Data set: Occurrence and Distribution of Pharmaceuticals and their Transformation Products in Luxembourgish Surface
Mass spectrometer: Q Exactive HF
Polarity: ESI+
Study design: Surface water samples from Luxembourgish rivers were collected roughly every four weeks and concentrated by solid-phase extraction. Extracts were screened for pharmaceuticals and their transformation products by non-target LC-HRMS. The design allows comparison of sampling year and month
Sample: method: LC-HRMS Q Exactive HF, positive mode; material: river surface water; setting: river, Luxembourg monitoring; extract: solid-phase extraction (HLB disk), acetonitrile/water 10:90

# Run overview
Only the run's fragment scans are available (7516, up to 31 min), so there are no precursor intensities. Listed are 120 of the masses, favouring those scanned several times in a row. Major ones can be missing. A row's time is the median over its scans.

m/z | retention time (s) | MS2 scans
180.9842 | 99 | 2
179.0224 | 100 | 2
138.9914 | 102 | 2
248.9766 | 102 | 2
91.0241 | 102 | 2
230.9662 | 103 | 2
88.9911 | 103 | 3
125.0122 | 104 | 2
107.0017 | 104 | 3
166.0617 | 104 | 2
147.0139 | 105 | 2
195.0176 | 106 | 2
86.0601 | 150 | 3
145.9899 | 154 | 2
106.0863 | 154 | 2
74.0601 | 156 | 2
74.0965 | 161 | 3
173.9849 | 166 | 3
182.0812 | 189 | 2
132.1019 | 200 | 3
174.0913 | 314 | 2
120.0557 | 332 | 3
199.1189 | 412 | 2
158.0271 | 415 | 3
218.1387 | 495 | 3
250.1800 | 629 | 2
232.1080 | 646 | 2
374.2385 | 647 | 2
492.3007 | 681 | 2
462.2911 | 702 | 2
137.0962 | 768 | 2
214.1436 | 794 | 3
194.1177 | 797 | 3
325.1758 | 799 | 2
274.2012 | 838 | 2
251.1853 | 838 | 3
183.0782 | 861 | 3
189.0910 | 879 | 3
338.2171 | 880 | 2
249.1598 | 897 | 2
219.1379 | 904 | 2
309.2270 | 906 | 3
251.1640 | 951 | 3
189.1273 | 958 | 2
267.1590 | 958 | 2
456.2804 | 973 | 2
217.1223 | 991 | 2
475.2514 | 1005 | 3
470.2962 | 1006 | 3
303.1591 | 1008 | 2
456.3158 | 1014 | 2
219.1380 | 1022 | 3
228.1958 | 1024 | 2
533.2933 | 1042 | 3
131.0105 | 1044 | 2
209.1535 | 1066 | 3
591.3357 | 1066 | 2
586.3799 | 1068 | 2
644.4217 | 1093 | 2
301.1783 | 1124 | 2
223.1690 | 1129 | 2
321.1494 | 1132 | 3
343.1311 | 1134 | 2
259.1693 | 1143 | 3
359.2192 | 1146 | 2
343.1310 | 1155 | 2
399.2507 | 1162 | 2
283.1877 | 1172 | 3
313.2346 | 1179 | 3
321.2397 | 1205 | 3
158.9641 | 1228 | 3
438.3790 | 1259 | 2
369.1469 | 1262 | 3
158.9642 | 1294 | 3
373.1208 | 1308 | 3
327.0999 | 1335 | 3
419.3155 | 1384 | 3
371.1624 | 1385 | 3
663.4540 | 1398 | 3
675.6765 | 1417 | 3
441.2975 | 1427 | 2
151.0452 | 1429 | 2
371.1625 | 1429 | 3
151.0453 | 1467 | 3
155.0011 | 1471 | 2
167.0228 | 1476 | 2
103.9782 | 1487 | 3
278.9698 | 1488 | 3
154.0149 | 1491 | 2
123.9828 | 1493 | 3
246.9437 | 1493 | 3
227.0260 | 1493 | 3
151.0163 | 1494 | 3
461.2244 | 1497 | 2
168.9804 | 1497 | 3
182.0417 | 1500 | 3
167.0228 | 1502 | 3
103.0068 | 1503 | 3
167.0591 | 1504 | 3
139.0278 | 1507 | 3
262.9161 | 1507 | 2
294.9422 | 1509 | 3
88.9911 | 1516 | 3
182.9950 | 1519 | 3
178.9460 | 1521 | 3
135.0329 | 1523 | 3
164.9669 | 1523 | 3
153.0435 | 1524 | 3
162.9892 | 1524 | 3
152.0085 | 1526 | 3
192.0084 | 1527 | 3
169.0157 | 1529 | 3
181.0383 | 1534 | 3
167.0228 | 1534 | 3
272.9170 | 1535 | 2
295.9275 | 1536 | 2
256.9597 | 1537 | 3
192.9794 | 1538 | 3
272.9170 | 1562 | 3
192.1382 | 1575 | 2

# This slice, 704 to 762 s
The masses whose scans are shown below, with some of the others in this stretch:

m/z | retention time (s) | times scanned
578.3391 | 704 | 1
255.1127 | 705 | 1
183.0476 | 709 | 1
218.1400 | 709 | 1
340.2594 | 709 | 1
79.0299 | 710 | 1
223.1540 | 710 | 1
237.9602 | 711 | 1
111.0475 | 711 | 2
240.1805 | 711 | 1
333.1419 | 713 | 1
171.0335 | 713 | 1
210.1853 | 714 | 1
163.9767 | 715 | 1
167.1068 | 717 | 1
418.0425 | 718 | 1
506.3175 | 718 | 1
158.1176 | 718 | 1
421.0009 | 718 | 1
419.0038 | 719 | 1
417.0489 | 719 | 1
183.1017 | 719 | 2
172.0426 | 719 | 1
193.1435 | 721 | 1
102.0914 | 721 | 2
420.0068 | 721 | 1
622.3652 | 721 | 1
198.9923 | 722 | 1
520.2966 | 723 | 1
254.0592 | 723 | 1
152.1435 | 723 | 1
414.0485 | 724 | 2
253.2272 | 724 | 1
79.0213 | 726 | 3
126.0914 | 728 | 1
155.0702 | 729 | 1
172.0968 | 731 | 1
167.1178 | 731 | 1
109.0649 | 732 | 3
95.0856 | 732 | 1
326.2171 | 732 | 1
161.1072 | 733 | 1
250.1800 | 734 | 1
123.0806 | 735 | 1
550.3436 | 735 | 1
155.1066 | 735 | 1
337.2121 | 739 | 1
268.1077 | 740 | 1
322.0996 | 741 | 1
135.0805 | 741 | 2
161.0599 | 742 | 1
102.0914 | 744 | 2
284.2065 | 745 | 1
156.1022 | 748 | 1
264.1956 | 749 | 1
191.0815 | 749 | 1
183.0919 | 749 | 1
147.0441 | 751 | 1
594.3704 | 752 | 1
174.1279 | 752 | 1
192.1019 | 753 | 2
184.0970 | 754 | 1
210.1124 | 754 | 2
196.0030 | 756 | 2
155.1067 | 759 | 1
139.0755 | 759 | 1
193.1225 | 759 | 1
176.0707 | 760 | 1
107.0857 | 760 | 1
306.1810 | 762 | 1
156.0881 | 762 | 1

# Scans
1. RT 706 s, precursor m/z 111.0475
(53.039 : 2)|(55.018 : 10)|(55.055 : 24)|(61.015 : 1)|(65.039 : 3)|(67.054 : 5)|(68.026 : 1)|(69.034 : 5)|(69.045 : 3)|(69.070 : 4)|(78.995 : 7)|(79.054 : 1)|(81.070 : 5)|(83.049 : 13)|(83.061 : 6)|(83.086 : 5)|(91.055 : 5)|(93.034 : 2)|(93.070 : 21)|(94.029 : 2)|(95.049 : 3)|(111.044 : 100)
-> Formula: undetermined. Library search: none.

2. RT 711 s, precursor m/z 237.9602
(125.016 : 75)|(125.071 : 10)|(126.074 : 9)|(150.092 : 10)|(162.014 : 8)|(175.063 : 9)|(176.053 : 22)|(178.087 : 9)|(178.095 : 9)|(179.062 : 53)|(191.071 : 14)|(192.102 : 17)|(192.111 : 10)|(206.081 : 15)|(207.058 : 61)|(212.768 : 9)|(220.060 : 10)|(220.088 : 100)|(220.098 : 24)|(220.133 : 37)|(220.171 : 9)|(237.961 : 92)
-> The ion is C7H5NNaO3S2+. This ion alone may not settle the call.

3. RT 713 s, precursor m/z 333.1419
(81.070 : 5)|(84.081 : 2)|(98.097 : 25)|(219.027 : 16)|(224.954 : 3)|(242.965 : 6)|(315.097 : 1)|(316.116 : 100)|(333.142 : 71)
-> Tentatively Flecainide meta-O-dealkylated, O=C(NCC1CCCCN1)c1cc(O)ccc1OCC(F)(F)F (C15H19F3N2O3, [M+H]+).
Assigned peaks: m/z 333.142 C15H20F3N2O3+ (precursor) | m/z 316.116 C15H17F3NO3+ loss of NH3 | m/z 219.027 C9H6F3O3+ loss of C6H14N2 | m/z 98.097 C6H12N+ | m/z 81.070 C6H9+
Ranked candidates for C15H19F3N2O3 [M+H]+: Flecainide meta-O-dealkylated, O=C(NCC1CCCCN1)c1cc(O)ccc1OCC(F)(F)F 69% | not listed 31%

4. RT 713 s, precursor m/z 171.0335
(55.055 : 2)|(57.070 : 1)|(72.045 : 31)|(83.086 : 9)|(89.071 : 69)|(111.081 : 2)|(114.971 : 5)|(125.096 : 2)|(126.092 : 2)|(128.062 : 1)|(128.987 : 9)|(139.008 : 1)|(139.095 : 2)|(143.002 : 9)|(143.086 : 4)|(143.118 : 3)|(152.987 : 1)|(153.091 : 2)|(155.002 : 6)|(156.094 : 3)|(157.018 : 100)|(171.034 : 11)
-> Probably not a sample metabolite as such: calcium adduct ion, CaC7H10NNa+.

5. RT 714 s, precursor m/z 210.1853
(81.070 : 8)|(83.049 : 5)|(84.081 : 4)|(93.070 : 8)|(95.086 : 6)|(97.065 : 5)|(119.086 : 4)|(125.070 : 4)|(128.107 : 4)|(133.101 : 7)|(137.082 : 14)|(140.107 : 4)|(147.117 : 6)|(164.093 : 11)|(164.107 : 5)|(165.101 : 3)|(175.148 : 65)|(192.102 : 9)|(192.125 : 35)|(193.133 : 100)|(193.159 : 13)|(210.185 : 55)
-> Tentative composition C13H24NO+.

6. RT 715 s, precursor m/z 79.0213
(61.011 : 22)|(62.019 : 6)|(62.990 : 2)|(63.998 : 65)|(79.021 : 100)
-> Best structure, with high confidence: Dimethyl sulfoxide, C[S+](C)[O-] (C2H6OS, [M+H]+).
Assigned peaks: m/z 79.021 C2H7OS+ (precursor) | m/z 61.011 C2H5S+ loss of H2O
Ranked candidates for C2H6OS [M+H]+: Dimethyl sulfoxide, C[S+](C)[O-] 90% | not listed 10%

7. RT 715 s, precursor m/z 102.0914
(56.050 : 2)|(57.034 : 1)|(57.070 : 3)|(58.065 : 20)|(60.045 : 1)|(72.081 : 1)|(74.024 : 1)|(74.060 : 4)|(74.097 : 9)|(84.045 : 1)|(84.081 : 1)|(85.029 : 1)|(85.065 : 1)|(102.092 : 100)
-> The ion is C5H12NO+.
Assigned peaks: m/z 102.092 C5H12NO+ (precursor) | m/z 84.081 C5H10N+ loss of H2O | m/z 74.097 C4H12N+ loss of CO | m/z 74.060 C3H8NO+ loss of C2H4 | m/z 72.081 C4H10N+ loss of CH2O | m/z 58.065 C3H8N+ loss of C2H4O | m/z 57.070 C4H9+ loss of CH3NO | m/z 56.050 C3H6N+ loss of C2H6O

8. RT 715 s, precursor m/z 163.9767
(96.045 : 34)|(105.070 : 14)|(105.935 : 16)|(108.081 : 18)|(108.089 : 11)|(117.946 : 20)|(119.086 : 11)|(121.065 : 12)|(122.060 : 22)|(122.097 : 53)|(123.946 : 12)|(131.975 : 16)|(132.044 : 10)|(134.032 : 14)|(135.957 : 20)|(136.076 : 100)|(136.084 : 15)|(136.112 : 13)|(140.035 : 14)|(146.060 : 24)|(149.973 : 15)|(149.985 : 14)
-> Probably not a sample metabolite as such: iron adduct ion, FeC3H8O4+. A better scan would help confirm this.

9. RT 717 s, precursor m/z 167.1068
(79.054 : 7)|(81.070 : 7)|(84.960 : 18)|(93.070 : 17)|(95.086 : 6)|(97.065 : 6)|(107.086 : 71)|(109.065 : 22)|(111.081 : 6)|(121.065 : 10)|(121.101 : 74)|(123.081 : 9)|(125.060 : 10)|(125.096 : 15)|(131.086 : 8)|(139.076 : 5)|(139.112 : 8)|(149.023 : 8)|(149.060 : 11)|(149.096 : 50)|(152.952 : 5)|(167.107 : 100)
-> The ion is C10H15O2+.
Assigned peaks: m/z 167.107 C10H15O2+ (precursor) | m/z 149.096 C10H13O+ loss of H2O | m/z 139.112 C9H15O+ loss of CO | m/z 139.076 C8H11O2+ loss of C2H4 | m/z 131.086 C10H11+ loss of 2 H2O | m/z 125.096 C8H13O+ loss of C2H2O | m/z 125.060 C7H9O2+ loss of C3H6 | m/z 123.081 C8H11O+ loss of C2H4O | m/z 121.101 C9H13+ loss of CH2O2 | m/z 121.065 C8H9O+ loss of C2H6O | m/z 111.081 C7H11O+ loss of C3H4O | m/z 109.065 C7H9O+ loss of C3H6O | m/z 107.086 C8H11+ loss of C2H4O2 | m/z 97.065 C6H9O+ loss of C4H6O | m/z 95.086 C7H11+ loss of C3H4O2 | m/z 93.070 C7H9+ loss of C3H6O2 | m/z 81.070 C6H9+ loss of C4H6O2 | m/z 79.054 C6H7+ loss of C4H8O2

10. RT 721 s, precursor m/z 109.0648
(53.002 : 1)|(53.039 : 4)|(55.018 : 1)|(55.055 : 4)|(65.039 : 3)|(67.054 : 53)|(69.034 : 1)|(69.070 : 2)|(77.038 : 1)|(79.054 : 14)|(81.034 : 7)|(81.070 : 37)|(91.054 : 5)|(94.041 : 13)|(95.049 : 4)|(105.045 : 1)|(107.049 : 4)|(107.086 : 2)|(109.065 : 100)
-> The ion is C7H9O+.
Assigned peaks: m/z 109.065 C7H9O+ (precursor) | m/z 95.049 C6H7O+ loss of CH2 | m/z 94.041 C6H6O+• | m/z 91.054 C7H7+ loss of H2O | m/z 81.070 C6H9+ loss of CO | m/z 81.034 C5H5O+ loss of C2H4 | m/z 79.054 C6H7+ loss of CH2O | m/z 67.054 C5H7+ loss of C2H2O | m/z 65.039 C5H5+ loss of C2H4O | m/z 55.055 C4H7+ loss of C3H2O | m/z 53.039 C4H5+ loss of C3H4O

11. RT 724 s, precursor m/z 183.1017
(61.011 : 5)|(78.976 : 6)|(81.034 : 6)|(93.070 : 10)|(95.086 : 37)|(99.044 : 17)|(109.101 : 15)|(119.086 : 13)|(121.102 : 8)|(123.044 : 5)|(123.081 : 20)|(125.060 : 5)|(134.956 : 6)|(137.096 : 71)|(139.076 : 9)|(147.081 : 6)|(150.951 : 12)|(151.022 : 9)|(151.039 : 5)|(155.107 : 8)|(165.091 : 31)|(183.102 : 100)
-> C10H15O3+; most likely C10H14O3 as [M+H]+. No structure assigned.
Assigned peaks: m/z 183.102 C10H15O3+ (precursor) | m/z 165.091 C10H13O2+ loss of H2O | m/z 155.107 C9H15O2+ loss of CO | m/z 147.081 C10H11O+ loss of 2 H2O | m/z 139.076 C8H11O2+ loss of C2H4O | m/z 137.096 C9H13O+ loss of CH2O2 | m/z 125.060 C7H9O2+ loss of C3H6O | m/z 123.081 C8H11O+ loss of C2H4O2 | m/z 123.044 C7H7O2+ loss of C3H8O | m/z 121.102 C9H13+ loss of CH2O3 | m/z 119.086 C9H11+ loss of CH2O2 + H2O | m/z 109.101 C8H13+ loss of C2H2O3 | m/z 99.044 C5H7O2+ loss of C5H8O | m/z 95.086 C7H11+ loss of C3H4O3 | m/z 93.070 C7H9+ loss of C3H6O3 | m/z 81.034 C5H5O+ loss of C5H10O2

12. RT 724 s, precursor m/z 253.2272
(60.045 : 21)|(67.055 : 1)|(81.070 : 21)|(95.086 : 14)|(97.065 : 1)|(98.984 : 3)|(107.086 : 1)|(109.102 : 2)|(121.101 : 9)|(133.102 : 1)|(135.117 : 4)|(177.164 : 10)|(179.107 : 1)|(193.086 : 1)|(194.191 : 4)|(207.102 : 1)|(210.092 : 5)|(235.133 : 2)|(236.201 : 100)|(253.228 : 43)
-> The ion is C15H29N2O+.
Assigned peaks: m/z 253.228 C15H29N2O+ (precursor) | m/z 236.201 C15H26NO+ loss of NH3 | m/z 177.164 C13H21+ loss of C2H8N2O | m/z 135.117 C10H15+ loss of C5H14N2O | m/z 121.101 C9H13+ loss of C6H16N2O | m/z 95.086 C7H11+ loss of C8H18N2O | m/z 81.070 C6H9+ loss of C9H20N2O | m/z 60.045 C2H6NO+ loss of C13H23N

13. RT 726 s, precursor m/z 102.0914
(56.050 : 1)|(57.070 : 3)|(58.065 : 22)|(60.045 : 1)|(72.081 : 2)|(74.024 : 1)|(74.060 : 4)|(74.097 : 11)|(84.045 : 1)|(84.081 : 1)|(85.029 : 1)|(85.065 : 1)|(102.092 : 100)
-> The ion is C5H12NO+.
Assigned peaks: m/z 102.092 C5H12NO+ (precursor) | m/z 84.081 C5H10N+ loss of H2O | m/z 74.097 C4H12N+ loss of CO | m/z 74.060 C3H8NO+ loss of C2H4 | m/z 72.081 C4H10N+ loss of CH2O | m/z 58.065 C3H8N+ loss of C2H4O | m/z 57.070 C4H9+ loss of CH3NO | m/z 56.050 C3H6N+ loss of C2H6O

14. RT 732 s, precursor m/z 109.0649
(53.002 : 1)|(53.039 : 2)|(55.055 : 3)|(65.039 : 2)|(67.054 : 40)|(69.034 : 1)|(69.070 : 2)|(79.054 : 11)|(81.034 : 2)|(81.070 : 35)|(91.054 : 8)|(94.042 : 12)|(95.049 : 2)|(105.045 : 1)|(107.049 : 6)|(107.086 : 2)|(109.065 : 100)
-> The ion is C7H9O+.
Assigned peaks: m/z 109.065 C7H9O+ (precursor) | m/z 95.049 C6H7O+ loss of CH2 | m/z 94.042 C6H6O+• | m/z 91.054 C7H7+ loss of H2O | m/z 81.070 C6H9+ loss of CO | m/z 81.034 C5H5O+ loss of C2H4 | m/z 79.054 C6H7+ loss of CH2O | m/z 67.054 C5H7+ loss of C2H2O | m/z 65.039 C5H5+ loss of C2H4O | m/z 55.055 C4H7+ loss of C3H2O | m/z 53.039 C4H5+ loss of C3H4O

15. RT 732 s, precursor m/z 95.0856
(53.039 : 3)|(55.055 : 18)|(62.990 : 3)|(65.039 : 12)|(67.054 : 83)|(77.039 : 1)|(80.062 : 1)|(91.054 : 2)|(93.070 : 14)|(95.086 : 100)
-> The ion is C7H11+.
Assigned peaks: m/z 95.086 C7H11+ (precursor) | m/z 67.054 C5H7+ loss of C2H4 | m/z 65.039 C5H5+ loss of C2H6 | m/z 55.055 C4H7+ loss of C3H4

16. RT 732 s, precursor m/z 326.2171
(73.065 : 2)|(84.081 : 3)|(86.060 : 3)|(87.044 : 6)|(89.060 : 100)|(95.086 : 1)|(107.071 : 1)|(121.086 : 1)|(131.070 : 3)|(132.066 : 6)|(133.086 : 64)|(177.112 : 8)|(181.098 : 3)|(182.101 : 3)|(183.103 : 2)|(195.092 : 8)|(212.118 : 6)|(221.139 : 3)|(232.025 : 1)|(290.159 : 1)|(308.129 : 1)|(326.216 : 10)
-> C14H32NO7+; most likely C14H28O7 as [M+NH4]+. No structure assigned.
Assigned peaks: m/z 326.216 C14H32NO7+ (precursor) | m/z 177.112 C8H17O4+ loss of C6H15NO3 | m/z 133.086 C6H13O3+ loss of C8H19NO4 | m/z 89.060 C4H9O2+ | m/z 87.044 C4H7O2+
Ranked candidates: 21-Crown-7, C1COCCOCCOCCOCCOCCOCCO1 as [M+NH4]+ 45% | C=COCCOCCOCCOCCOCCOCCO as [M+NH4]+ 12% | 2-methyl-1,3,6,9,12,15,18-heptaoxacycloicosane, CC1OCCOCCOCCOCCOCCOCCO1 as [M+NH4]+ 7% | NCCOCCOCCOCCOCCOCCOCCO as [M+H]+ 3% | not listed 33%

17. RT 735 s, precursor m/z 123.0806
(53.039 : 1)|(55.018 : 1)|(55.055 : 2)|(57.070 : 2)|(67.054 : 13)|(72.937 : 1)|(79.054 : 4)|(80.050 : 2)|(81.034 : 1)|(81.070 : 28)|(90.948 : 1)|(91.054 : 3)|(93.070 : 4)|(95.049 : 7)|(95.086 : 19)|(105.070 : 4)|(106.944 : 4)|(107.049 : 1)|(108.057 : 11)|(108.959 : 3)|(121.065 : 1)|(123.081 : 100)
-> C8H11O+; most likely C8H10O as [M+H]+. No structure assigned.
Assigned peaks: m/z 123.081 C8H11O+ (precursor) | m/z 108.057 C7H8O+• | m/z 105.070 C8H9+ loss of H2O | m/z 95.086 C7H11+ loss of CO | m/z 95.049 C6H7O+ loss of C2H4 | m/z 93.070 C7H9+ loss of CH2O | m/z 91.054 C7H7+ loss of CH4O | m/z 81.070 C6H9+ loss of C2H2O | m/z 79.054 C6H7+ loss of C2H4O | m/z 67.054 C5H7+ loss of C3H4O | m/z 57.070 C4H9+ loss of C4H2O | m/z 55.055 C4H7+ loss of C4H4O
Ranked candidates for C8H10O [M+H]+: 3,4-Xylenol, Cc1ccc(O)cc1C 6% | 2-Methylbenzyl alcohol, Cc1ccccc1CO 4% | 2,4-dimethylphenol, Cc1ccc(O)c(C)c1 4% | 4-Ethylphenol, CCc1ccc(O)cc1 4% | 2,6-Xylenol, Cc1cccc(C)c1O 4% | not listed 78%

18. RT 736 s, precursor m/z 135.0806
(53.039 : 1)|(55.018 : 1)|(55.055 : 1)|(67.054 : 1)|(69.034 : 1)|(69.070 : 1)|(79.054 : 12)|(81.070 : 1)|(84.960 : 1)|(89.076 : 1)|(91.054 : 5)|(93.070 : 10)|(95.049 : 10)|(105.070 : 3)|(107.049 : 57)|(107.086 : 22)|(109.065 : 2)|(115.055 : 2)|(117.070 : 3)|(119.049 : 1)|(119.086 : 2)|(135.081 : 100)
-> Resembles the [M+H-H2O]+ spectrum of 3-(2-hydroxyphenyl)propanoate (O=C(O)CCc1ccccc1O, m/z 149.0597); the precursor differs by +H2 -O. 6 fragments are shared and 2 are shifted. Ion formula C9H11O+. Reads as a carbonyl reduced to CH2. The formula is firmer than the structure.
Assigned peaks: m/z 135.081 C9H11O+ (precursor) | m/z 107.086 C8H11+ loss of CO | m/z 107.049 C7H7O+ loss of C2H4 | m/z 95.049 C6H7O+ loss of C3H4 | m/z 93.070 C7H9+ loss of C2H2O | m/z 91.054 C7H7+ loss of C2H4O | m/z 81.070 C6H9+ loss of C3H2O | m/z 79.054 C6H7+ loss of C3H4O | m/z 55.018 C3H3O+ loss of C6H8 | m/z 53.039 C4H5+ loss of C5H6O

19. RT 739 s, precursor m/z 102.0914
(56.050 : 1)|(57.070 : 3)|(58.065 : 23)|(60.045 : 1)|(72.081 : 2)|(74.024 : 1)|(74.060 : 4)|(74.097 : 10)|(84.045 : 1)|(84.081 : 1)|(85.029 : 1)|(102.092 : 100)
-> The ion is C5H12NO+.
Assigned peaks: m/z 102.092 C5H12NO+ (precursor) | m/z 84.081 C5H10N+ loss of H2O | m/z 74.097 C4H12N+ loss of CO | m/z 74.060 C3H8NO+ loss of C2H4 | m/z 72.081 C4H10N+ loss of CH2O | m/z 58.065 C3H8N+ loss of C2H4O | m/z 57.070 C4H9+ loss of CH3NO | m/z 56.050 C3H6N+ loss of C2H6O

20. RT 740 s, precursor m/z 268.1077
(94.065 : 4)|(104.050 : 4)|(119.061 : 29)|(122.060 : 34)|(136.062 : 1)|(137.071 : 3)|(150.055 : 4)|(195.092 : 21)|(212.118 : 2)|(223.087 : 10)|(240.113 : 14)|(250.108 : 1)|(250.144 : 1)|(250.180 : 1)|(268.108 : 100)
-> Formula C15H13N3O2 ([M+H]+), rings plus double bonds: 11. No structure assigned.
Assigned peaks: m/z 268.108 C15H14N3O2+ (precursor) | m/z 240.113 C14H14N3O+ loss of CO | m/z 223.087 C14H11N2O+ loss of CH3NO | m/z 212.118 C13H14N3+ loss of C2O2 | m/z 195.092 C13H11N2+ loss of C2H3NO2 | m/z 150.055 C8H8NO2+ loss of C7H6N2 | m/z 137.071 C7H9N2O+ loss of C8H5NO | m/z 122.060 C7H8NO+ loss of C8H6N2O | m/z 119.061 C7H7N2+ loss of C8H7NO2 | m/z 104.050 C7H6N+ loss of C8H8N2O2 | m/z 94.065 C6H8N+ loss of C9H6N2O2

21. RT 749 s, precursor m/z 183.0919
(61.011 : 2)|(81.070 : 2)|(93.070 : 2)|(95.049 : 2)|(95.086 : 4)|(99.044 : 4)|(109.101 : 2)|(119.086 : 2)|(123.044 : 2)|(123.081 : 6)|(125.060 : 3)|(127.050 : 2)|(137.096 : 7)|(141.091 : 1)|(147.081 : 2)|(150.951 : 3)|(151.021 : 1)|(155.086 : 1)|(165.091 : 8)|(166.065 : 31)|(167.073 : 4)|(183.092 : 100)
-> C12H11N2+; most likely C12H10N2 as [M+H]+. No structure assigned.
Assigned peaks: m/z 183.092 C12H11N2+ (precursor) | m/z 167.073 C12H9N+• | m/z 166.065 C12H8N+ loss of NH3

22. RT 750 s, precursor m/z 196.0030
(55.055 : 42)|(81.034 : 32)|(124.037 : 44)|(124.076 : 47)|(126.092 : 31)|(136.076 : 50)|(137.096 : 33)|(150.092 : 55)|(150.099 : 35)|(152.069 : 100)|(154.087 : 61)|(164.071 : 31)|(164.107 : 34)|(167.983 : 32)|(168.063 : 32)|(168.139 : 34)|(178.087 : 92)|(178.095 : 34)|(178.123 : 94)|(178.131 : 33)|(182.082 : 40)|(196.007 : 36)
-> Probably not a sample metabolite as such: iron adduct ion, FeC4H12O5+. A better scan would help confirm this.

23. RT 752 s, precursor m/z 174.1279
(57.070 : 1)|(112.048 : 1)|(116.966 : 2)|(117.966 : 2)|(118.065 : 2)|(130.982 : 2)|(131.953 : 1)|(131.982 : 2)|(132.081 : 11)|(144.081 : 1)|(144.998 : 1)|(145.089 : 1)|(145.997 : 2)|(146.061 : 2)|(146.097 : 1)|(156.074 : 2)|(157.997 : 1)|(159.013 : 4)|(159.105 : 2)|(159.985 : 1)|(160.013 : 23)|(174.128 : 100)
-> The ion is C12H16N+. A better scan would help confirm this.

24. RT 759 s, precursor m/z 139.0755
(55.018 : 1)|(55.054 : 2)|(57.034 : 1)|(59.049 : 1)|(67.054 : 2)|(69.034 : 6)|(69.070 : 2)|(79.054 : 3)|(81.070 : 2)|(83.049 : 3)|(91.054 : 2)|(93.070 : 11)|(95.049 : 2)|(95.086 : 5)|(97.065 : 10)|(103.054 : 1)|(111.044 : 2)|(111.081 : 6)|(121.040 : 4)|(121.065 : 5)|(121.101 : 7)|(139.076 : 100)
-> The ion is C8H11O2+.
Assigned peaks: m/z 139.076 C8H11O2+ (precursor) | m/z 121.065 C8H9O+ loss of H2O | m/z 111.081 C7H11O+ loss of CO | m/z 111.044 C6H7O2+ loss of C2H4 | m/z 103.054 C8H7+ loss of 2 H2O | m/z 97.065 C6H9O+ loss of C2H2O | m/z 95.086 C7H11+ loss of CO2 | m/z 95.049 C6H7O+ loss of C2H4O | m/z 93.070 C7H9+ loss of CH2O2 | m/z 91.054 C7H7+ loss of CH4O2 | m/z 83.049 C5H7O+ loss of C3H4O | m/z 81.070 C6H9+ loss of C2H2O2 | m/z 79.054 C6H7+ loss of C2H4O2 | m/z 69.070 C5H9+ loss of C3H2O2 | m/z 69.034 C4H5O+ loss of C4H6O | m/z 67.054 C5H7+ loss of C3H4O2 | m/z 59.049 C3H7O+ loss of C5H4O | m/z 57.034 C3H5O+ loss of C5H6O | m/z 55.054 C4H7+ loss of C4H4O2 | m/z 55.018 C3H3O+ loss of C5H8O

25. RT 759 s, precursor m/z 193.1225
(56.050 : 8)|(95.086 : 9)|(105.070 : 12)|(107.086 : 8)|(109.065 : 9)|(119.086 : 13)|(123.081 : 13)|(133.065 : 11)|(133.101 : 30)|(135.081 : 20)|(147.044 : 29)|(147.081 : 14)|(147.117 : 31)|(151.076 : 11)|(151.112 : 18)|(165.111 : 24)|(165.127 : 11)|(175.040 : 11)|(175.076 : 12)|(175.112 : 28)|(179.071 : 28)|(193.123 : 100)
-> The ion is C12H17O2+.
Assigned peaks: m/z 193.123 C12H17O2+ (precursor) | m/z 175.112 C12H15O+ loss of H2O | m/z 165.127 C11H17O+ loss of CO | m/z 151.112 C10H15O+ loss of C2H2O | m/z 151.076 C9H11O2+ loss of C3H6 | m/z 147.117 C11H15+ loss of CH2O2 | m/z 147.081 C10H11O+ loss of C2H6O | m/z 135.081 C9H11O+ loss of C3H6O | m/z 133.101 C10H13+ loss of C2H4O2 | m/z 133.065 C9H9O+ loss of C3H8O | m/z 123.081 C8H11O+ loss of C4H6O | m/z 119.086 C9H11+ loss of C3H6O2 | m/z 109.065 C7H9O+ loss of C5H8O | m/z 107.086 C8H11+ loss of C4H6O2 | m/z 105.070 C8H9+ loss of C4H8O2 | m/z 95.086 C7H11+ loss of C5H6O2

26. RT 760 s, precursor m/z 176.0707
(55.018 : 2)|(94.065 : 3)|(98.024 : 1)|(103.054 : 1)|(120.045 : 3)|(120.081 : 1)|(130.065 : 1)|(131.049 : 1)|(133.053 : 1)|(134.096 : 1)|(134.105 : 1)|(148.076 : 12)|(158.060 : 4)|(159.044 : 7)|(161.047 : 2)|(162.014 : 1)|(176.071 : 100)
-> The ion is C10H10NO2+.
Assigned peaks: m/z 176.071 C10H10NO2+ (precursor) | m/z 159.044 C10H7O2+ loss of NH3 | m/z 158.060 C10H8NO+ loss of H2O | m/z 148.076 C9H10NO+ loss of CO | m/z 131.049 C9H7O+ loss of CH3NO | m/z 130.065 C9H8N+ loss of CH2O2 | m/z 120.081 C8H10N+ loss of C2O2 | m/z 120.045 C7H6NO+ loss of C3H4O | m/z 103.054 C8H7+ loss of C2H3NO2 | m/z 98.024 C4H4NO2+ loss of C6H6 | m/z 94.065 C6H8N+ loss of C4H2O2 | m/z 55.018 C3H3O+ loss of C7H7NO

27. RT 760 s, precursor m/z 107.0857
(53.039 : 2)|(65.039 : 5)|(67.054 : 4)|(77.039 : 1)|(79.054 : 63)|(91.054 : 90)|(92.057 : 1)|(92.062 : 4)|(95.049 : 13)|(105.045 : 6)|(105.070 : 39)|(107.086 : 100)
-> The ion is C8H11+.
Assigned peaks: m/z 107.086 C8H11+ (precursor) | m/z 91.054 C7H7+ loss of CH4 | m/z 79.054 C6H7+ loss of C2H4 | m/z 67.054 C5H7+ loss of C3H4 | m/z 65.039 C5H5+ loss of C3H6
Ranked candidates for C8H12O [M+H-H2O]+: 2,5-dimethylcyclohexa-2,4-dien-1-ol, CC1=CC=C(C)C(O)C1 7% | 1,5-dimethylcyclohexa-2,4-dien-1-ol, CC1=CC=CC(C)(O)C1 6% | 1,4-dimethylcyclohexa-2,4-dien-1-ol, CC1=CCC(C)(O)C=C1 5% | not listed 82%

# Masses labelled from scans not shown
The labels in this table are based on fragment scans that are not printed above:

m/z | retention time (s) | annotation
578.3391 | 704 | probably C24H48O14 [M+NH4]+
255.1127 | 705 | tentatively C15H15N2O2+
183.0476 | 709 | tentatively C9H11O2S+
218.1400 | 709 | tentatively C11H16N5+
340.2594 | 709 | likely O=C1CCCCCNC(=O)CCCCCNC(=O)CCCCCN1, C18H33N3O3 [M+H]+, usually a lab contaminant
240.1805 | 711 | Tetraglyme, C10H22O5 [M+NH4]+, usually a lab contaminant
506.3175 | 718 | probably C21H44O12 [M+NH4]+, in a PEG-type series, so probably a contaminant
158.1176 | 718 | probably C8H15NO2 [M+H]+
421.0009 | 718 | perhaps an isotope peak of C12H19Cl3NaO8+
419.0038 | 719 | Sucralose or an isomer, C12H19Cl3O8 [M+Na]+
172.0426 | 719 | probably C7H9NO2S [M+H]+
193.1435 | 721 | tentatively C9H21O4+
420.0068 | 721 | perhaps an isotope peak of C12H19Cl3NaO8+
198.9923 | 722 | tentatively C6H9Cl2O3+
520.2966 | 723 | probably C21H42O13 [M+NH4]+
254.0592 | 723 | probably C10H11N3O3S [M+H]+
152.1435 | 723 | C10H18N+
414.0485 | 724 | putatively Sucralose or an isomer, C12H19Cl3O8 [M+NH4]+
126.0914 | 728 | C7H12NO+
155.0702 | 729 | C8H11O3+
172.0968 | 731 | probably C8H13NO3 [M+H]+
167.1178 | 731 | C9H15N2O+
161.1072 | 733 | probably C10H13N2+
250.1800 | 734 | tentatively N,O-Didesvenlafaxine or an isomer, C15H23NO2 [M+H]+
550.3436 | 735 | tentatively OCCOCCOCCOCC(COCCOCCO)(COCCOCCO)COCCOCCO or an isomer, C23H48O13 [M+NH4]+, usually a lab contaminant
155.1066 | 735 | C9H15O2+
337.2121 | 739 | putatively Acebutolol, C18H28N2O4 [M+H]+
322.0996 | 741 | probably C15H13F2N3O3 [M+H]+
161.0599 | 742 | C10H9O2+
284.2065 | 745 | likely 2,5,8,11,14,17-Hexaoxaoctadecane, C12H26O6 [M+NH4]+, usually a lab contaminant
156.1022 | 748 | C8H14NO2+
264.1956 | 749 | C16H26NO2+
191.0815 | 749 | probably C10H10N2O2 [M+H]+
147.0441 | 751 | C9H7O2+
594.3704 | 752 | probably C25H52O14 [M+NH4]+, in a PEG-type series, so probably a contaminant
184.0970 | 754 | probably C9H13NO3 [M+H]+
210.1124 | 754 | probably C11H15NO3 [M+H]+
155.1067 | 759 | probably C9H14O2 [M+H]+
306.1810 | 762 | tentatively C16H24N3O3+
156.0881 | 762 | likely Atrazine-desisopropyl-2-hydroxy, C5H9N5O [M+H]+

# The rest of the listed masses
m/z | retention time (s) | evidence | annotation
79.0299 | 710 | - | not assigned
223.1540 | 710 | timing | probably [M+H]+ of the molecule that gives 240.1805 (Tetraglyme), usually a lab contaminant
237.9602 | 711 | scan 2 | probably C7H5NNaO3S2+
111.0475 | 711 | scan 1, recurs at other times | not assigned (perhaps background, or a peak's tail)
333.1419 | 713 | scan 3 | tentatively Flecainide meta-O-dealkylated, C15H19F3N2O3 [M+H]+
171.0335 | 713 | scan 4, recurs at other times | probably a calcium adduct ion (perhaps background, or a peak's tail)
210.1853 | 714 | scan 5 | tentatively C13H24NO+
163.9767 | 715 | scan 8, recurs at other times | probably an iron adduct ion (perhaps background, or a peak's tail)
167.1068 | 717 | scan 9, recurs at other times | C10H15O2+ (perhaps background, or a peak's tail)
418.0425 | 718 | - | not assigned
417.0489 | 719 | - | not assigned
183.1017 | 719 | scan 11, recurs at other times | probably C10H14O3 [M+H]+ (perhaps background, or a peak's tail)
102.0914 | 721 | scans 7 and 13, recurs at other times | C5H12NO+ (perhaps background, or a peak's tail)
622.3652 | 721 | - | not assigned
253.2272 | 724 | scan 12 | C15H29N2O+
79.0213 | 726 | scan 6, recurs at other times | Dimethyl sulfoxide, C2H6OS [M+H]+, usually a lab contaminant (perhaps background, or a peak's tail)
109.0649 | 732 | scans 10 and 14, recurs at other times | C7H9O+ (perhaps background, or a peak's tail)
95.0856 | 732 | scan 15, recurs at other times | C7H11+ (perhaps background, or a peak's tail)
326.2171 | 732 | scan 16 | probably C14H28O7 [M+NH4]+
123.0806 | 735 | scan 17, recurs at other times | probably C8H10O [M+H]+ (perhaps background, or a peak's tail)
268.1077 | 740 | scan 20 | probably C15H13N3O2 [M+H]+
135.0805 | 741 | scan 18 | C9H11O+
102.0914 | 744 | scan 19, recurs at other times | C5H12NO+ (perhaps background, or a peak's tail)
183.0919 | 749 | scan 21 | probably C12H10N2 [M+H]+
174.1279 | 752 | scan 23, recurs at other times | probably C12H16N+ (perhaps background, or a peak's tail)
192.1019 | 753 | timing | probably [M+H-H2O]+ of the molecule that gives 210.1124 (C11H15NO3)
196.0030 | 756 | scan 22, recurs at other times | probably an iron adduct ion (perhaps background, or a peak's tail)
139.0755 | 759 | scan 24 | C8H11O2+
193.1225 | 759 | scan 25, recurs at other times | C12H17O2+ (perhaps background, or a peak's tail)
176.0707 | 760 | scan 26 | C10H10NO2+
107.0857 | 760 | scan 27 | C8H11+

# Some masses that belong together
- At 711 s, 2 masses probably come from one molecule, Tetraglyme (C10H22O5), usually a lab contaminant: 240.1805 [M+NH4]+ and 223.1540 [M+H]+.
- At 754 s, 2 masses probably come from one molecule, C11H15NO3: 210.1124 [M+H]+ and 192.1019 [M+H-H2O]+.